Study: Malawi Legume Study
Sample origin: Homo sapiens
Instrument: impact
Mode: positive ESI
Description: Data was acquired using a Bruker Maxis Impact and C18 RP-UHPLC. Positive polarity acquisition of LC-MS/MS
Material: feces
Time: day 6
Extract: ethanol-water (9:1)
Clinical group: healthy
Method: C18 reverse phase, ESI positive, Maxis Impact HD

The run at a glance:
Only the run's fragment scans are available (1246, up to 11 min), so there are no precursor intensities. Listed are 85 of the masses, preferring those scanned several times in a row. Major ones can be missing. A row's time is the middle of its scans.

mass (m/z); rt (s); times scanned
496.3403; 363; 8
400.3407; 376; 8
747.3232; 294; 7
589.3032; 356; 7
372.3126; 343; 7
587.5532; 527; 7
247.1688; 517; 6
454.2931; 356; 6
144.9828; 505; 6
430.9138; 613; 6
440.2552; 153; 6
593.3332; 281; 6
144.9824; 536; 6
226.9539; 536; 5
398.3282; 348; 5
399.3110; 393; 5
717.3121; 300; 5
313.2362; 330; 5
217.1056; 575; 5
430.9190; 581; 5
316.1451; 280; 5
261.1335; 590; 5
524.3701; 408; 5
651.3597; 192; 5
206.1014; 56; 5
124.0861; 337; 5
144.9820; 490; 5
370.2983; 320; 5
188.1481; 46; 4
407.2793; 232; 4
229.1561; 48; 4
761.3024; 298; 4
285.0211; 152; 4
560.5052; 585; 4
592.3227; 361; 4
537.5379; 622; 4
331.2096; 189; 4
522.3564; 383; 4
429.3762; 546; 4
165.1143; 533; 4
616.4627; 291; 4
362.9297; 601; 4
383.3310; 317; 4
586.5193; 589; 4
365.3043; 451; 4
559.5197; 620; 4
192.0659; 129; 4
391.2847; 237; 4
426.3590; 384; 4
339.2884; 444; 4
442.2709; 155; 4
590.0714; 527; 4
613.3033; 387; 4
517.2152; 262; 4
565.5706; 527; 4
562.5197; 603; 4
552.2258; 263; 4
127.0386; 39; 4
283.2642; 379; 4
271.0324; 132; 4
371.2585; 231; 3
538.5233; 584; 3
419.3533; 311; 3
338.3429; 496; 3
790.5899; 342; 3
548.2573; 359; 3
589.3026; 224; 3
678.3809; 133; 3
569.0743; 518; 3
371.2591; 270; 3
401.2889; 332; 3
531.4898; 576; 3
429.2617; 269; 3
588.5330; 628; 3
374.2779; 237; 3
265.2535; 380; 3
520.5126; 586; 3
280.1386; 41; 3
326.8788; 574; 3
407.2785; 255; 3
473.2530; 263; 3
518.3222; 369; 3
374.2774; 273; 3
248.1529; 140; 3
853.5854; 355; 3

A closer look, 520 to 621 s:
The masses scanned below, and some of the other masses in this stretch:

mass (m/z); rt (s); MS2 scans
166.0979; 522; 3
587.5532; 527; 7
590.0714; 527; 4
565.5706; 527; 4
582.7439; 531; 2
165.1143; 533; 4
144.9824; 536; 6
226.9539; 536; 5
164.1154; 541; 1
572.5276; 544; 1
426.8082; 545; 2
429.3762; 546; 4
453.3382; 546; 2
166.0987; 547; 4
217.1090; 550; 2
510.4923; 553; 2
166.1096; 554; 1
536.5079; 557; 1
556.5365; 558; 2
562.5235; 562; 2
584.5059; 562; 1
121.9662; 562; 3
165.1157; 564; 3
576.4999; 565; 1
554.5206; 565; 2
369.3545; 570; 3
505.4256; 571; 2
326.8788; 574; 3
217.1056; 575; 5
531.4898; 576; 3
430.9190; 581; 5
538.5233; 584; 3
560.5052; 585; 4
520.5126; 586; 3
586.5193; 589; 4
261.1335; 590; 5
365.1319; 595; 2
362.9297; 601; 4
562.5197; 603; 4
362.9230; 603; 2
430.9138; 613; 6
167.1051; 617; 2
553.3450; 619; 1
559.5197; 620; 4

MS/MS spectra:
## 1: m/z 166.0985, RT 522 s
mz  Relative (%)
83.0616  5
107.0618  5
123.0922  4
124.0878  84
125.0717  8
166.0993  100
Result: Neutral losses: C2H2O to 124.0878. Low-mass fragments fit 125.0717 C6H9N2O+, 83.0616 C4H7N2+. Candidate ion formulas, none certain: C8H12N3O+, score 0.14.

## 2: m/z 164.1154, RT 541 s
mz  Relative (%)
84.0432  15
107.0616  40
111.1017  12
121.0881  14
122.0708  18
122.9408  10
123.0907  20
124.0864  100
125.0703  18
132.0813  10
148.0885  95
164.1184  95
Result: C9H14N3+; most likely C9H13N3 as [M+H]+. No structure assigned. Estimated probability 0.83.
Peak formulas, by exact mass: m/z 107.0616 C6H7N2+ (C3H7N lost); m/z 122.0708 C6H8N3+ (C3H6 lost); m/z 123.0907 C7H11N2+ (C2H3N lost); m/z 124.0864 C6H10N3+ (C3H4 lost); m/z 164.1184 precursor

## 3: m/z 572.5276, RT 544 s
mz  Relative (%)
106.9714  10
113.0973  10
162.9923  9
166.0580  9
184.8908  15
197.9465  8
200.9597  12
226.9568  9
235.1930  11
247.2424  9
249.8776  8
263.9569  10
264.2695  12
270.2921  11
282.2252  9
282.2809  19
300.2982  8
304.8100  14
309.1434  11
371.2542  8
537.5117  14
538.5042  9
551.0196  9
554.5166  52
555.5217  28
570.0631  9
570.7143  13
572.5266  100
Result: Ion formula probably C34H70NO5+.

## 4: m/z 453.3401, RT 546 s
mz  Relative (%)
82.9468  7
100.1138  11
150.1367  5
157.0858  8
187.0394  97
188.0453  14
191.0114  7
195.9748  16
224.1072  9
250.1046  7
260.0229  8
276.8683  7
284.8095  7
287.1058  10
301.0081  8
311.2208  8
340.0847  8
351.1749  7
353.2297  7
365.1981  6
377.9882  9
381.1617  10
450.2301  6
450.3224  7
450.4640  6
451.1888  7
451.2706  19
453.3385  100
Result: Ion formula probably C30H45O3+. This scan alone may not settle the call. Estimated probability 0.78.
Peak formulas, by exact mass: m/z 157.0858 C8H13O3+; m/z 187.0394 C11H7O3+; m/z 453.3385 precursor

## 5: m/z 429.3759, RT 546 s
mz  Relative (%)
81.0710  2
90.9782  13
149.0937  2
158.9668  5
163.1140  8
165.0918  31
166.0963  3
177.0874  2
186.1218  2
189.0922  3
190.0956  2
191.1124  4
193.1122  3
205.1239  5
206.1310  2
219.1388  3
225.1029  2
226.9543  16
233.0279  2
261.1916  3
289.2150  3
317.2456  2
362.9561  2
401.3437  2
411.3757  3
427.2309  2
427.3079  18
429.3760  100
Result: Ion formula C29H49O2+; adduct and structure open. This scan alone may not settle the call.

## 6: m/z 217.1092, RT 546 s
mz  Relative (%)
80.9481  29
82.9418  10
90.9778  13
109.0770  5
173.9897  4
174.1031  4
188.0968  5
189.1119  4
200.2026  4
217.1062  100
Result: Likely inorganic or metal-containing ion. This scan alone may not settle the call. Estimated probability 0.52.

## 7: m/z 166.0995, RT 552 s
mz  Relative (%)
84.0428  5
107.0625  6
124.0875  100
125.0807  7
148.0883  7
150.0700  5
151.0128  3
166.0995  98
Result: Candidate ion formulas, none certain: C6H17NO2P+, score 0.10.

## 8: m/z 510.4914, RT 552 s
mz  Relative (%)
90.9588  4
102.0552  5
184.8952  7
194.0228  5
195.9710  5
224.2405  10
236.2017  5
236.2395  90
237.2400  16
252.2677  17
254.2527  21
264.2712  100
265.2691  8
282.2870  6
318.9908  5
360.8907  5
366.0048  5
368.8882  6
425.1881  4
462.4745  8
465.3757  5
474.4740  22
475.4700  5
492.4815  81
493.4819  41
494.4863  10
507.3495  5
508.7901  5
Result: Ion formula C32H64NO3+; adduct and structure open. This scan alone may not settle the call.

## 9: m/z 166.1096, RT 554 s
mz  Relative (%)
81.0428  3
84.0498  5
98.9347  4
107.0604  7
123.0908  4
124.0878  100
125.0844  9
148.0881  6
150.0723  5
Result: No annotation.

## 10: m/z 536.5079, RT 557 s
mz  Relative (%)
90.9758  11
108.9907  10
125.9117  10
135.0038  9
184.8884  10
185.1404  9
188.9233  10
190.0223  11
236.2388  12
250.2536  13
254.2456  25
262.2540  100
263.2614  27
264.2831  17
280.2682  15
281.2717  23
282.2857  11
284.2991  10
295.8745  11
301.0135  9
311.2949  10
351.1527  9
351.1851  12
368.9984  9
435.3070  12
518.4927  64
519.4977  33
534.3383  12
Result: C34H66NO3+; most likely C34H65NO3 as [M+H]+. No structure assigned. This scan alone may not settle the call. Estimated probability 0.80.
Peak formulas, by exact mass: m/z 236.2388 C16H30N+; m/z 250.2536 C17H32N+; m/z 262.2540 C18H32N+; m/z 311.2949 C20H39O2+; m/z 518.4927 C34H64NO2+ (H2O lost)

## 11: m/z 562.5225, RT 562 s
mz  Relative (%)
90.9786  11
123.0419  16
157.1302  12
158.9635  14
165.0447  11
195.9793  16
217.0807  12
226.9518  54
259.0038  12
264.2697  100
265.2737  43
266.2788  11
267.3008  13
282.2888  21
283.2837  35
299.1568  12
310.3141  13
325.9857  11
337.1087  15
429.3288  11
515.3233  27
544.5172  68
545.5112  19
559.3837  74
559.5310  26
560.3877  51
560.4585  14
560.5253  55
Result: Ion formula C36H68NO3+; adduct and structure open. This scan alone may not settle the call. Much of the strong signal is not assigned to this ion.

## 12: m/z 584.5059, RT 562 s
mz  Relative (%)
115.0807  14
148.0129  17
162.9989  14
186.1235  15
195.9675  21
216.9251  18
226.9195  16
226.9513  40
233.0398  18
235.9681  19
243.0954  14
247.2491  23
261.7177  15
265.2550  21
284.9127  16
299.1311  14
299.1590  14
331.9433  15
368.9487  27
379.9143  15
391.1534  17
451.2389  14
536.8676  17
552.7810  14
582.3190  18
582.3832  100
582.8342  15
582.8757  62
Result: Ion formula C36H67NNaO3+; adduct and structure open. Another ion of the same compound would help confirm this. Much of the strong signal is not assigned to this ion.

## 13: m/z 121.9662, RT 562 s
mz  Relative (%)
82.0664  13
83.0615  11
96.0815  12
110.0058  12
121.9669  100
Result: Likely inorganic or metal-containing ion. This scan alone may not settle the call. Estimated probability 0.67.

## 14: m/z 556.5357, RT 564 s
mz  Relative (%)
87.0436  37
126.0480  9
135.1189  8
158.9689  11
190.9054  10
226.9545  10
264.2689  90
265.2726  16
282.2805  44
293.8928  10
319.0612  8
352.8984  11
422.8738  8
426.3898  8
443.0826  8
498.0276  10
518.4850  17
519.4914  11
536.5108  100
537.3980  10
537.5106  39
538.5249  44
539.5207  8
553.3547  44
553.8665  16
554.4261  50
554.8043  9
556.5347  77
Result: Neutral losses: H2O to 538.5249. Low-mass fragments fit 87.0436 C4H7O2+.

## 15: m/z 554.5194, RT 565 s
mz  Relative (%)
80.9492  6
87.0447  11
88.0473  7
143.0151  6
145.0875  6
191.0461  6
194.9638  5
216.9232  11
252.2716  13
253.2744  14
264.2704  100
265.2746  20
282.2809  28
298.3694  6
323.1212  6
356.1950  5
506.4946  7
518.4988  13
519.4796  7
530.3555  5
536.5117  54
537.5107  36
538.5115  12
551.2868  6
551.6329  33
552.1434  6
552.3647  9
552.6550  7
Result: C34H68NO4+; most likely C34H67NO4 as [M+H]+. No structure assigned. This scan alone may not settle the call. Estimated probability 0.78.
Peak formulas, by exact mass: m/z 87.0447 C4H7O2+; m/z 264.2704 C18H34N+; m/z 282.2809 C18H36NO+; m/z 506.4946 C33H64NO2+ (CH4O2 lost); m/z 519.4796 C34H63O3+ (H2O + NH3 lost)

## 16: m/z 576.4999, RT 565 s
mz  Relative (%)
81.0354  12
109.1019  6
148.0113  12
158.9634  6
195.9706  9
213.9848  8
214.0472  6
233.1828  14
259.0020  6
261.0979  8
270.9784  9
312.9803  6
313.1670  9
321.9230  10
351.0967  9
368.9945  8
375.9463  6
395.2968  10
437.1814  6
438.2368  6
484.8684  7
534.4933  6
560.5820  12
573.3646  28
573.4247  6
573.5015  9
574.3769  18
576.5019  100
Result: Comes out with scan 15, and the two masses fit one molecule, C34H67NO4, as [M+H]+ there and [M+Na]+ here. From this scan alone: Low-mass fragments fit 109.1019 C8H13+.

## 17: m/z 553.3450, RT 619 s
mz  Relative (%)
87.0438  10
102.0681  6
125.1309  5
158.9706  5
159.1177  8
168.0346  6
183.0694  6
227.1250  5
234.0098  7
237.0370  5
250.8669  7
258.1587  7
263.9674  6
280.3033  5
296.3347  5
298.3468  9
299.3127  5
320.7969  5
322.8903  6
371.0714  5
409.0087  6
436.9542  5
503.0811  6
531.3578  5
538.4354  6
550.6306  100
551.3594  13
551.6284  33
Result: Low-mass fragments fit 159.1177 C12H15+, 87.0438 C4H7O2+.

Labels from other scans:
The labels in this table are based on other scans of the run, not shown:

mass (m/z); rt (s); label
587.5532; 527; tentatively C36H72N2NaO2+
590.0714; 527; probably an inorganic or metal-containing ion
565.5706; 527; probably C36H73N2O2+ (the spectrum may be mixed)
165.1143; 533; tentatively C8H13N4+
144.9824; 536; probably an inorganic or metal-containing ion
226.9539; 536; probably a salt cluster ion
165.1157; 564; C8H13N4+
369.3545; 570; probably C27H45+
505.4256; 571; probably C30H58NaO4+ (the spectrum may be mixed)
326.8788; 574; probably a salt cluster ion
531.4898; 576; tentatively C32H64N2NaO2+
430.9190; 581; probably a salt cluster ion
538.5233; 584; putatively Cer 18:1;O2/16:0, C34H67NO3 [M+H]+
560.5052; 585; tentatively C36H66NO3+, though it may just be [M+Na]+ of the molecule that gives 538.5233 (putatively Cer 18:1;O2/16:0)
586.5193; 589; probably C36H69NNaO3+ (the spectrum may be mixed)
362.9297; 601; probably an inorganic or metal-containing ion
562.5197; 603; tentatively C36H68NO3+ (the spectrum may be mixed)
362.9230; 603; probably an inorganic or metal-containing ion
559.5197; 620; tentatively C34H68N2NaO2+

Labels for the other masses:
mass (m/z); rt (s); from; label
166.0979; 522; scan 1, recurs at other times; unlabelled (perhaps background, or a peak's tail)
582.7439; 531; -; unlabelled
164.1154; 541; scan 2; probably C9H13N3 [M+H]+
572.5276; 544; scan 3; tentatively C34H70NO5+
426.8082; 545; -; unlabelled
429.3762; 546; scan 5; probably C29H49O2+
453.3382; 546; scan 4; tentatively C30H45O3+
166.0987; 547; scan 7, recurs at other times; unlabelled (perhaps background, or a peak's tail)
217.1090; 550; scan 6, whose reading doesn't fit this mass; unlabelled
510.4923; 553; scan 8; probably C32H64NO3+
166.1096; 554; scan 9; unlabelled
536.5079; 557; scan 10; probably C34H65NO3 [M+H]+
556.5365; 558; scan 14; unlabelled
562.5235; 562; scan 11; probably C36H68NO3+ (the spectrum may be mixed)
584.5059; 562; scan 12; probably C36H67NNaO3+ (the spectrum may be mixed)
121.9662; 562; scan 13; probably an inorganic or metal-containing ion
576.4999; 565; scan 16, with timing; probably [M+Na]+ of the molecule that gives 554.5206 (C34H67NO4)
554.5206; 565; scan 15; probably C34H67NO4 [M+H]+
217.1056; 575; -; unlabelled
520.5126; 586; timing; probably [M+H-H2O]+ of the molecule that gives 538.5233 (putatively Cer 18:1;O2/16:0)
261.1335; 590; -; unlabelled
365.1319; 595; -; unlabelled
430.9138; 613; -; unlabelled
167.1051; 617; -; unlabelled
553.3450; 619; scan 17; unlabelled

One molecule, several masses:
- At 565 s, 2 masses probably come from one molecule, C34H67NO4: 554.5206 [M+H]+ and 576.4999 [M+Na]+.
- At 584 s, 2 masses probably come from one molecule, putatively Cer 18:1;O2/16:0 (C34H67NO3): 538.5233 [M+H]+ and 520.5126 [M+H-H2O]+.